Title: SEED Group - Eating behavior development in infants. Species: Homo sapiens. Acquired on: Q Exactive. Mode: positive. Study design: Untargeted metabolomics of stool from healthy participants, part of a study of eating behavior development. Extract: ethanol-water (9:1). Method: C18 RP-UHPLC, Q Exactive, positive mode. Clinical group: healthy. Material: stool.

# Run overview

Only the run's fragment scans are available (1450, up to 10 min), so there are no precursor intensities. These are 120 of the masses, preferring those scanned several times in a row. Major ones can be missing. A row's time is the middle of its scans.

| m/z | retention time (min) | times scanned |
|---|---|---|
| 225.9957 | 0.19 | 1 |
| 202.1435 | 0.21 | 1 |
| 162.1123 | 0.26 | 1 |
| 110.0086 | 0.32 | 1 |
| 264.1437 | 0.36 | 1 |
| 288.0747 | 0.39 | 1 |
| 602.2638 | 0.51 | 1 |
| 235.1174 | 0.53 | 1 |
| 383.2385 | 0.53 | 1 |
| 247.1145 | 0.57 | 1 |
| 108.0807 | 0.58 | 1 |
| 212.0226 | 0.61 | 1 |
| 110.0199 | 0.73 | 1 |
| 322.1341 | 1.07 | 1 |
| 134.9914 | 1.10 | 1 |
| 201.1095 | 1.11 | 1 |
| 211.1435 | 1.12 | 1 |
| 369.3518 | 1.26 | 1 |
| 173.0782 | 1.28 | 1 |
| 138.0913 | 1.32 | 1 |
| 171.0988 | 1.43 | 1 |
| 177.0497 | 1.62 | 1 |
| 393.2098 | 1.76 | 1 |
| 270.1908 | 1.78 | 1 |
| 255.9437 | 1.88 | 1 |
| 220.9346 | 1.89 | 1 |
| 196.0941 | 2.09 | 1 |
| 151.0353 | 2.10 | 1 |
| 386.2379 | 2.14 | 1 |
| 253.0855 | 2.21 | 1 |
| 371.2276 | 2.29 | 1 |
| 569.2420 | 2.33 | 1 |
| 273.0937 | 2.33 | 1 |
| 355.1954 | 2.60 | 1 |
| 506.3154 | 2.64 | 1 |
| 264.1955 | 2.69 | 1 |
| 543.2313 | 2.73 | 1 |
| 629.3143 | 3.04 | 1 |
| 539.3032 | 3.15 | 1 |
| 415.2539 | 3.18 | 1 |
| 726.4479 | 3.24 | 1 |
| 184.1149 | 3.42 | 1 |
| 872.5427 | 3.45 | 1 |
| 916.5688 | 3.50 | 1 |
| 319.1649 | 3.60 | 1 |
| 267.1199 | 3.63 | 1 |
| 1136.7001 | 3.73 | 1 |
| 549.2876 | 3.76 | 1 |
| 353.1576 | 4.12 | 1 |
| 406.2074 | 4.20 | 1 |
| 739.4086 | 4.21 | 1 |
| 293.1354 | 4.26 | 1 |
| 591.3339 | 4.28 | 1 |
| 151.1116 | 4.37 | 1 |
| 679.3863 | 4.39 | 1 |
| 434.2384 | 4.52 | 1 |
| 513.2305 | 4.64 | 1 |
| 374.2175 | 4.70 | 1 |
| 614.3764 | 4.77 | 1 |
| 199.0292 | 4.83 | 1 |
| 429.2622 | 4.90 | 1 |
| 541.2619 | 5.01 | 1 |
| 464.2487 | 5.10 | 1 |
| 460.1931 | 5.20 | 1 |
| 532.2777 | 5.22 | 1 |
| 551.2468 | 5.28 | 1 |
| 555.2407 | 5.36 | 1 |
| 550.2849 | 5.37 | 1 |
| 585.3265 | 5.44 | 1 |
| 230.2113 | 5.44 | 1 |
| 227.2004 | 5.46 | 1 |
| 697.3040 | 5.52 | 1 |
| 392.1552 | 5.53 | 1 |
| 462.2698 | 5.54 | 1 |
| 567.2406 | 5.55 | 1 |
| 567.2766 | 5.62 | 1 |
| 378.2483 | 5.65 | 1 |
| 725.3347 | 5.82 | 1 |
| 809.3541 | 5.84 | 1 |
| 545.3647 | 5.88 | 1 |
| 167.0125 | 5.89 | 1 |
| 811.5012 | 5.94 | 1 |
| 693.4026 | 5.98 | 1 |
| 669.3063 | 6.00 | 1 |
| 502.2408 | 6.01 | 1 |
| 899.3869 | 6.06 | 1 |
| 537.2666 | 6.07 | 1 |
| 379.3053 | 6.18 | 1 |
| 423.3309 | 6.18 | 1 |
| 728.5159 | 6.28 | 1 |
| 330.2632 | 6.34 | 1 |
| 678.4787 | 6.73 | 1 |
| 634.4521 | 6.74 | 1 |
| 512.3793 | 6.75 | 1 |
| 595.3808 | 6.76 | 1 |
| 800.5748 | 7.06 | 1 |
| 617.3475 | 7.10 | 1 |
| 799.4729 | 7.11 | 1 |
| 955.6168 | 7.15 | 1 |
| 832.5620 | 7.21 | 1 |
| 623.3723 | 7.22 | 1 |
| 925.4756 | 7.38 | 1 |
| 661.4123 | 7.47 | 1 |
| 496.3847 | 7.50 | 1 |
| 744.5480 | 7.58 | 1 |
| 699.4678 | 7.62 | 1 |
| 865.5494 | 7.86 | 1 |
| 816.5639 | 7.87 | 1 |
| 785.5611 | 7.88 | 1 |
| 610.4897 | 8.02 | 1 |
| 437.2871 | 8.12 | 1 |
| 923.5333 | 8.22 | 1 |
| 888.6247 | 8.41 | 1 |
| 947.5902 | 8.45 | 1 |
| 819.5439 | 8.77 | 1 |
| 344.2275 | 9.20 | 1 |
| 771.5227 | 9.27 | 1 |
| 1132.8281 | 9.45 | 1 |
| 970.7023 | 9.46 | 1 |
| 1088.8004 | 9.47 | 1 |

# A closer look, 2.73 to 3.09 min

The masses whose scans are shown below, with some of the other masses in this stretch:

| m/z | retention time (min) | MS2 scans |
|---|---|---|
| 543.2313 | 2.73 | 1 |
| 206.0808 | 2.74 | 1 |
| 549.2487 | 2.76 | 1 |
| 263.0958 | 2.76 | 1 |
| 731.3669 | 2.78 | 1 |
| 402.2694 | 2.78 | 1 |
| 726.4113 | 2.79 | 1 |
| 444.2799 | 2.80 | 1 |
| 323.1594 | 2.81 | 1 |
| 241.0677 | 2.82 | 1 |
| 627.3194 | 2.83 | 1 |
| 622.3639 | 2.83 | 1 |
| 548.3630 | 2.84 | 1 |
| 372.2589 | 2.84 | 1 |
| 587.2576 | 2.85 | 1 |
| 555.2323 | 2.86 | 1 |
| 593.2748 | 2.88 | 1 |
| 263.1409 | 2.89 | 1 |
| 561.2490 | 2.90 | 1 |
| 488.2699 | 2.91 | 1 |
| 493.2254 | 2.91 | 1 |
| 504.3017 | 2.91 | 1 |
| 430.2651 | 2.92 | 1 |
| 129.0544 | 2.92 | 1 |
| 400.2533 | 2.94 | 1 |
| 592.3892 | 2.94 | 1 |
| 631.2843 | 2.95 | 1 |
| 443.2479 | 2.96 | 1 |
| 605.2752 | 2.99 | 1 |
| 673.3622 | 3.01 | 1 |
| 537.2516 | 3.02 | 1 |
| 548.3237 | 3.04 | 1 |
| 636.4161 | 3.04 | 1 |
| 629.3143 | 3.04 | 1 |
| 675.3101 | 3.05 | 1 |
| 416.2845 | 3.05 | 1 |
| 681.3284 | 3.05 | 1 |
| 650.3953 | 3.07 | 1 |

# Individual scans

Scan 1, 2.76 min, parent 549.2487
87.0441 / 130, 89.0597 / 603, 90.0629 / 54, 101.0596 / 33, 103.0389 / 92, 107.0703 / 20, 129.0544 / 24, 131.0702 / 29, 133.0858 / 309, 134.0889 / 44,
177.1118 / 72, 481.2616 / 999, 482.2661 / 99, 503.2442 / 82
Fragments with one fitting formula: 103.0389 C4H7O3+, 89.0597 C4H9O2+, 87.0441 C4H7O2+. Commonly read as 89.0597 (polyethylene glycol unit), though other structures fit.

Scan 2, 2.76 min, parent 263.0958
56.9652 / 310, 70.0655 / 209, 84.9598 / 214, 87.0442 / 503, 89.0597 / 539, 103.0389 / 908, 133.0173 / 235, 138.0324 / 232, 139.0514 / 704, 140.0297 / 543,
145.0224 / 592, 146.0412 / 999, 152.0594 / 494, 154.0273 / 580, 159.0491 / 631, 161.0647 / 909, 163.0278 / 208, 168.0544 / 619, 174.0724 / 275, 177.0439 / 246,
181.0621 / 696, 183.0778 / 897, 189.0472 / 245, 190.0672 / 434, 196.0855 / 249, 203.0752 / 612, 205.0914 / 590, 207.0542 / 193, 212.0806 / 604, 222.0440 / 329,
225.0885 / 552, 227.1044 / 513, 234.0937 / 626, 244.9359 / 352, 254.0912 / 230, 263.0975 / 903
Mass differences fit C2H4O2 to 203.0752. Fragments with one fitting formula: 103.0389 C4H7O3+, 89.0597 C4H9O2+, 87.0442 C4H7O2+, 70.0655 C4H8N+. Commonly read as 89.0597 (polyethylene glycol unit), 70.0655 (proline immonium), though other structures fit.

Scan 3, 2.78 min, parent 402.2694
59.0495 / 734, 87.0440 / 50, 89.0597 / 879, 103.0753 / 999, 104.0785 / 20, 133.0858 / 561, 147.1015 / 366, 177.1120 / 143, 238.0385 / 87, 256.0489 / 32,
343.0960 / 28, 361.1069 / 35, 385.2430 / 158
Tentatively COCCOCCOCCOCCOCCOCCOCCOCCO (C17H36O9, [M+NH4]+). Confidence 0.70.
Candidates for C17H36O9 [M+NH4]+, with the chance of each:
COCCOCCOCCOCCOCCOCCOCCOCCO, p=0.70
other, p=0.30
Peak assignments:
385.2430 = C17H37O9+ loss of NH3
177.1120 = C8H17O4+
147.1015 = C7H15O3+
103.0753 = C5H11O2+
89.0597 = C4H9O2+
87.0440 = C4H7O2+
59.0495 = C3H7O+

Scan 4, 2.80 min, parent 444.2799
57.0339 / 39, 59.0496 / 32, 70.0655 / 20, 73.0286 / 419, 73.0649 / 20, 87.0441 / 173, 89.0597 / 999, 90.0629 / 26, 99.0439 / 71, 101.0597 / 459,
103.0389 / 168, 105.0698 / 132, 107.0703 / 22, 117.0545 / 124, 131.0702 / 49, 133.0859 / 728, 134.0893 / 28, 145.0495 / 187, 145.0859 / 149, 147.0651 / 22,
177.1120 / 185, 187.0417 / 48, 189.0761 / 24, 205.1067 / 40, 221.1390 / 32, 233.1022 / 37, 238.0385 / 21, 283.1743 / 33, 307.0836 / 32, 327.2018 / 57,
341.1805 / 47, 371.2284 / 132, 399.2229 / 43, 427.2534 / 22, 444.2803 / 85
Likely formula C19H38O10 ([M+NH4]+, ion C19H42NO10+). Confidence 0.83.
Candidates for C19H38O10 [M+NH4]+, with the chance of each:
CCOC(=O)CCOCCOCCOCCOCCOCCOCCOCCO, p=0.43
OCCOCCOCCOCCOCCOCCOCCOCCOCC1CO1, p=0.05
other, p=0.52
Peak assignments:
444.2803 = C19H42NO10+ precursor
399.2229 = C17H35O10+ loss of C2H7N
371.2284 = C16H35O9+ loss of C3H7NO
341.1805 = C14H29O9+
327.2018 = C14H31O8+
177.1120 = C8H17O4+
145.0859 = C7H13O3+
145.0495 = C6H9O4+
131.0702 = C6H11O3+
117.0545 = C5H9O3+
105.0698 = C8H9+
103.0389 = C4H7O3+
101.0597 = C5H9O2+
99.0439 = C5H7O2+
89.0597 = C4H9O2+
87.0441 = C4H7O2+
73.0286 = C3H5O2+

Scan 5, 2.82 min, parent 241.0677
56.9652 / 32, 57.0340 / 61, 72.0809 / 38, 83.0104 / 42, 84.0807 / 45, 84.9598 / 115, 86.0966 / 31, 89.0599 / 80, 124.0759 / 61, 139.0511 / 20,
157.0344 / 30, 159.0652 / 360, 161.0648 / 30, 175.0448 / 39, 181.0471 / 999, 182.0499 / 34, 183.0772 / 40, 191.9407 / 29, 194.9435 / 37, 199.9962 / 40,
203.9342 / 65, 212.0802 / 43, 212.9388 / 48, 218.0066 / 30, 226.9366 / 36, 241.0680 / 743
[M+Na]+ of C9H14O6; a weak lead is triacetin, CC(=O)OCC(COC(C)=O)OC(C)=O or something close to it. This scan alone may not settle the call. Confidence 0.51.
Candidates for C9H14O6 [M+Na]+, with the chance of each:
triacetin, CC(=O)OCC(COC(C)=O)OC(C)=O, p=0.29
3,3-diacetyloxypropyl acetate, CC(=O)OCCC(OC(C)=O)OC(C)=O, p=0.04
dimethyl 3-acetyloxypentanedioate, COC(=O)CC(CC(=O)OC)OC(C)=O, p=0.03
other, p=0.64
Peak assignments:
241.0680 = C9H14NaO6+ precursor
181.0471 = C7H10NaO4+ loss of C2H4O2
159.0652 = C7H11O4+ loss of C2H3NaO2
89.0599 = C4H9O2+
83.0104 = C2H4NaO2+
57.0340 = C3H5O+

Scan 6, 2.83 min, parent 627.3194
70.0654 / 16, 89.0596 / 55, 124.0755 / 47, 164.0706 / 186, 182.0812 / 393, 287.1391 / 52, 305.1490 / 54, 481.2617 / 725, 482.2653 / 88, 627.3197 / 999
Likely formula C26H52O15 ([M+Na]+, ion C26H52NaO15+). Another ion of the same compound would help confirm this. Confidence 0.78.
Peak assignments:
627.3197 = C26H52NaO15+ precursor
481.2617 = C20H42NaO11+
89.0596 = C4H9O2+

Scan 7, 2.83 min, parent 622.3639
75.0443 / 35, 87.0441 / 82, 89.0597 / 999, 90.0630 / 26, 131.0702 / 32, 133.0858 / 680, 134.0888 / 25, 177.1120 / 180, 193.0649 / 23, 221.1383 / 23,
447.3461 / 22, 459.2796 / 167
Elutes with scan 6, and the two masses fit one molecule, C26H52O15, as [M+Na]+ there and [M+NH4]+ here. So this ion is probably C26H56NO15+.
Candidates for C26H52O15 [M+NH4]+, with the chance of each:
CC1OC(OCCOCCOCCOCCOCCOCCOCCOCCOCCOCCO)C(O)C(O)C1O (in silico), p=0.10
OCCOCCOCCOCCOCCOCCOCCOCCOCCOCCOC1CC(O)C(O)C(CO)O1 (in silico), p=0.03
other, p=0.87
Peak assignments:
459.2796 = C20H43O11+
177.1120 = C8H17O4+
89.0597 = C4H9O2+
87.0441 = C4H7O2+

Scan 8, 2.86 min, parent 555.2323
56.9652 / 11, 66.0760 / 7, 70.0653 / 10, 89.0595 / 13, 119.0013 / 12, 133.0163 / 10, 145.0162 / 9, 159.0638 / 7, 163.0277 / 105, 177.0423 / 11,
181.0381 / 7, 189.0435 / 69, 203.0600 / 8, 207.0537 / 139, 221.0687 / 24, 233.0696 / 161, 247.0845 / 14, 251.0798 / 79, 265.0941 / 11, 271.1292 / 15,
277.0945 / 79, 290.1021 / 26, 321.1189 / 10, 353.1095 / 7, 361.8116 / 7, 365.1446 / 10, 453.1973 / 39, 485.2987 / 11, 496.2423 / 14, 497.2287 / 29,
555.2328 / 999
Fragments with one fitting formula: 89.0595 C4H9O2+, 70.0653 C4H8N+.

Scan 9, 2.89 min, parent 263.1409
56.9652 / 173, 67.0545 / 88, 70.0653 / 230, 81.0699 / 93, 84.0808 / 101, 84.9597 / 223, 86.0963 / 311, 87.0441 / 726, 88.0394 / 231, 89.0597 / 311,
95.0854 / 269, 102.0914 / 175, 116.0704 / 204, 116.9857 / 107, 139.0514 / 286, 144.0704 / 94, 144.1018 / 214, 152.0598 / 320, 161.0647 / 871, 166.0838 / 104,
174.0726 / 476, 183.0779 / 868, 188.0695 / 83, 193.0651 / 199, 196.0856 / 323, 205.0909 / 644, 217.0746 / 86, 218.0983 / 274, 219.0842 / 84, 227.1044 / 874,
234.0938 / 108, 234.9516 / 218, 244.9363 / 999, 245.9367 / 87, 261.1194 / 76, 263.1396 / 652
Fragments with one fitting formula: 144.1018 C7H14NO2+, 116.0704 C5H10NO2+, 102.0914 C5H12NO+, 95.0854 C7H11+, 89.0597 C4H9O2+, 88.0394 C3H6NO2+, 87.0441 C4H7O2+, 86.0963 C5H12N+, 84.0808 C5H10N+, 81.0699 C6H9+, 70.0653 C4H8N+, 67.0545 C5H7+. Commonly read as 89.0597 (polyethylene glycol unit), 86.0963 (leucine or isoleucine immonium), 70.0653 (proline immonium), though other structures fit.

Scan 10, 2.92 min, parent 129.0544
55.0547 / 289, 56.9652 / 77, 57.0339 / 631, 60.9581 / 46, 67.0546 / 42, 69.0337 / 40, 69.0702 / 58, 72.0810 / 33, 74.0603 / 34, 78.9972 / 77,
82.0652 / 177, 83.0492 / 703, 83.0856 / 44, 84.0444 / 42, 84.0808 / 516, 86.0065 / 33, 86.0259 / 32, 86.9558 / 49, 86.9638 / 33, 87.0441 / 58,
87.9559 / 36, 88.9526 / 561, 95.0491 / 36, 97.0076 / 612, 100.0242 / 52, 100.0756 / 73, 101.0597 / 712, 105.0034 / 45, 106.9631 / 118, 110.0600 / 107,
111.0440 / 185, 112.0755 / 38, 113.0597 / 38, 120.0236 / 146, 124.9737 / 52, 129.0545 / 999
Mass differences fit H2O to 111.0440, CO to 101.0597, CH2O2 to 83.0492, C2H2O3 to 55.0547. Fragments with one fitting formula: 113.0597 C6H9O2+, 111.0440 C6H7O2+, 101.0597 C5H9O2+, 95.0491 C6H7O+, 87.0441 C4H7O2+, 84.0444 C4H6NO+, 83.0492 C5H7O+, 69.0702 C5H9+, 69.0337 C4H5O+, 67.0546 C5H7+, 57.0339 C3H5O+, 55.0547 C4H7+.

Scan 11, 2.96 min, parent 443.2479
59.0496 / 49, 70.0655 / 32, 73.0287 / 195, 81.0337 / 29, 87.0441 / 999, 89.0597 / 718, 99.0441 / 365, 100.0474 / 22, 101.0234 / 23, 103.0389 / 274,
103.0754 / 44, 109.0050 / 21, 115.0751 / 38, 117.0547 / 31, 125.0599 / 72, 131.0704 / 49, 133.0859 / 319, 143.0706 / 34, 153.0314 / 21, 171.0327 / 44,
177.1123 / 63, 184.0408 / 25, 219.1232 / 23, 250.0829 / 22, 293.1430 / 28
Tentative composition C19H39O11+. Another ion of the same compound would help confirm this. Confidence 0.78.
Peak assignments:
177.1123 = C8H17O4+
131.0704 = C6H11O3+
125.0599 = C7H9O2+
103.0754 = C5H11O2+
103.0389 = C4H7O3+
99.0441 = C5H7O2+
89.0597 = C4H9O2+
87.0441 = C4H7O2+
73.0287 = C3H5O2+
59.0496 = C3H7O+

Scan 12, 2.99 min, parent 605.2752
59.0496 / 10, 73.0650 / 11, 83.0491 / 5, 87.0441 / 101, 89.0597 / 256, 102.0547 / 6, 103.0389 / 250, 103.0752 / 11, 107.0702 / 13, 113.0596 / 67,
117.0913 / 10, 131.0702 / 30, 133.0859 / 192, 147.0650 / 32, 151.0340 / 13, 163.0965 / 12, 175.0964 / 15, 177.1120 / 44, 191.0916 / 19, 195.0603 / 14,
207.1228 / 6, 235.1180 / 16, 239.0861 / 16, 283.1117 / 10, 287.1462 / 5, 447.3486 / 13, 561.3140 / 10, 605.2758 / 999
Fragments with one fitting formula: 131.0702 C6H11O3+, 113.0596 C6H9O2+, 103.0389 C4H7O3+, 89.0597 C4H9O2+, 87.0441 C4H7O2+. Commonly read as 89.0597 (polyethylene glycol unit), though other structures fit. Ranked ion formulas (unconfirmed): C35H41O9+ 0.48; C23H45N2O16+ 0.22.

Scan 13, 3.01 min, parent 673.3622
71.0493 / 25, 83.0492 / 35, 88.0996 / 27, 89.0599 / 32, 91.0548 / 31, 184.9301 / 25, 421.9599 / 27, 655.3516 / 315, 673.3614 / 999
Mass differences fit H2O to 655.3516. Fragments with one fitting formula: 91.0548 C7H7+, 89.0599 C4H9O2+, 83.0492 C5H7O+, 71.0493 C4H7O+. Ranked ion formulas (unconfirmed): C43H49N2O5+ 0.15.

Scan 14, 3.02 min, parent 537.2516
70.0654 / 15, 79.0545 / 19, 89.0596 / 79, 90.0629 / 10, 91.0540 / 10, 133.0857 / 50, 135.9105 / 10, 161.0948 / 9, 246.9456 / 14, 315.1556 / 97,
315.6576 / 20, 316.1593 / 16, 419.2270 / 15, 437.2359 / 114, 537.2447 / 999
Fragments with one fitting formula: 91.0540 C7H7+, 89.0596 C4H9O2+, 79.0545 C6H7+, 70.0654 C4H8N+. Commonly read as 89.0596 (polyethylene glycol unit), though other structures fit.

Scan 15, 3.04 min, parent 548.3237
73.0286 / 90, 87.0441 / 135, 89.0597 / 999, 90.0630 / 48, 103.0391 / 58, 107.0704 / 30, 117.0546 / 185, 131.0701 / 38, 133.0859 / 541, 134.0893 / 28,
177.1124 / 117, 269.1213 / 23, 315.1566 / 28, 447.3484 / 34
Fragments with one fitting formula: 117.0546 C5H9O3+, 103.0391 C4H7O3+, 89.0597 C4H9O2+, 87.0441 C4H7O2+, 73.0286 C3H5O2+. Commonly read as 89.0597 (polyethylene glycol unit), though other structures fit. Ranked ion formulas (unconfirmed): C27H50NO8S+ 0.46.

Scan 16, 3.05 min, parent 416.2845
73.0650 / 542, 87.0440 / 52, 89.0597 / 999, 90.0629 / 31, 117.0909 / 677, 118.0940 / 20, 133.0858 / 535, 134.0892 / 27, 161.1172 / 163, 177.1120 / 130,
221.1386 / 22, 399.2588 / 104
Likely 3,6,9,12,15,18,21,24-octaoxahexacosan-1-ol, CCOCCOCCOCCOCCOCCOCCOCCOCCO (C18H38O9, [M+NH4]+). Confidence 0.74. Class: Organooxygen compounds.
Candidates for C18H38O9 [M+NH4]+, with the chance of each:
3,6,9,12,15,18,21,24-octaoxahexacosan-1-ol, CCOCCOCCOCCOCCOCCOCCOCCOCCO, p=0.74
other, p=0.26
Peak assignments:
399.2588 = C18H39O9+ loss of NH3
177.1120 = C8H17O4+
161.1172 = C8H17O3+ (*CCOCCOCCOCC)
117.0909 = C6H13O2+ (*CCOCCOCC)
89.0597 = C4H9O2+
87.0440 = C4H7O2+
73.0650 = C4H9O+ (*CCOCC)

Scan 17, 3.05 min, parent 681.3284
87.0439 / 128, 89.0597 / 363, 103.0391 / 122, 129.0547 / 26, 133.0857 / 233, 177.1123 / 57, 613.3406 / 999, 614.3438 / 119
Fragments with one fitting formula: 103.0391 C4H7O3+, 89.0597 C4H9O2+, 87.0439 C4H7O2+. Commonly read as 89.0597 (polyethylene glycol unit), though other structures fit. Ranked ion formulas (unconfirmed): C35H53O11S+ 0.12.

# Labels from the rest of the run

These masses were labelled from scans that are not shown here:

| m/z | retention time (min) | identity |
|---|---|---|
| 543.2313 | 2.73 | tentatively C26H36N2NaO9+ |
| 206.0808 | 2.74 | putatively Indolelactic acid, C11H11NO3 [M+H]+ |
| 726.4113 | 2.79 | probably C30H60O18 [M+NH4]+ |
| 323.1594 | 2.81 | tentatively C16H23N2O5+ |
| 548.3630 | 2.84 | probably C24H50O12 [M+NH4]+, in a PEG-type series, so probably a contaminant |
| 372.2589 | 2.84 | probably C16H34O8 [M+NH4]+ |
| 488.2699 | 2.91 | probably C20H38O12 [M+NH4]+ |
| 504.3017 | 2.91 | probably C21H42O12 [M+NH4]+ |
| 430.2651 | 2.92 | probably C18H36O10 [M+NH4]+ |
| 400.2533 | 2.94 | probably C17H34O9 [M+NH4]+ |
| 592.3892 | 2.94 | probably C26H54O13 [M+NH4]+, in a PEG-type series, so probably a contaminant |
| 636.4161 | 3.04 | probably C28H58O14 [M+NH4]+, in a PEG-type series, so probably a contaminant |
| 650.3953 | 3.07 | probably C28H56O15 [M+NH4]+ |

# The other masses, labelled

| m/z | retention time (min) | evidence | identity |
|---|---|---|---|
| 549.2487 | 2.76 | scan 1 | unknown |
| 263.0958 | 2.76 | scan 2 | unknown |
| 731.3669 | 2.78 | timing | probably [M+Na]+ of the molecule that gives 726.4113 (C30H60O18) |
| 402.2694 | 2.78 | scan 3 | tentatively COCCOCCOCCOCCOCCOCCOCCOCCO, C17H36O9 [M+NH4]+, usually a lab contaminant |
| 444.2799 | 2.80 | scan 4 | probably C19H38O10 [M+NH4]+ |
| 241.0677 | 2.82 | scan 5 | tentatively triacetin or an isomer, C9H14O6 [M+Na]+ |
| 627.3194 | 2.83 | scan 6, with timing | probably [M+Na]+ of the molecule that gives 622.3639 (C26H52O15) |
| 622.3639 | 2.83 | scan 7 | probably C26H52O15 [M+NH4]+ |
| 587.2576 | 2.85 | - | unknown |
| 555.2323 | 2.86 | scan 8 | unknown |
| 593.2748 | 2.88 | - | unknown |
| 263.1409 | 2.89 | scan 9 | unknown |
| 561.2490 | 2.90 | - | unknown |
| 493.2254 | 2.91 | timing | probably [M+Na]+ of the molecule that gives 488.2699 (C20H38O12) |
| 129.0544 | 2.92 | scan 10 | unknown |
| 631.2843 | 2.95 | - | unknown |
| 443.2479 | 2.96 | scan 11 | tentatively C19H39O11+ |
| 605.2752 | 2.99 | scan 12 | unknown |
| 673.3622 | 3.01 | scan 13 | unknown |
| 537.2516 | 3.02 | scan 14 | unknown |
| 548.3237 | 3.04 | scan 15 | unknown |
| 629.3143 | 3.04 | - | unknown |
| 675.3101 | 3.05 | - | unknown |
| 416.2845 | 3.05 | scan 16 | likely 3,6,9,12,15,18,21,24-octaoxahexacosan-1-ol, C18H38O9 [M+NH4]+, usually a lab contaminant |
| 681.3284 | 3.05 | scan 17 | unknown |

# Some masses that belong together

- At 2.79 min, 2 masses probably come from one molecule, C30H60O18: 726.4113 [M+NH4]+ and 731.3669 [M+Na]+.
- At 2.83 min, 2 masses probably come from one molecule, C26H52O15: 622.3639 [M+NH4]+ and 627.3194 [M+Na]+.
- At 2.91 min, 2 masses probably come from one molecule, C20H38O12: 488.2699 [M+NH4]+ and 493.2254 [M+Na]+.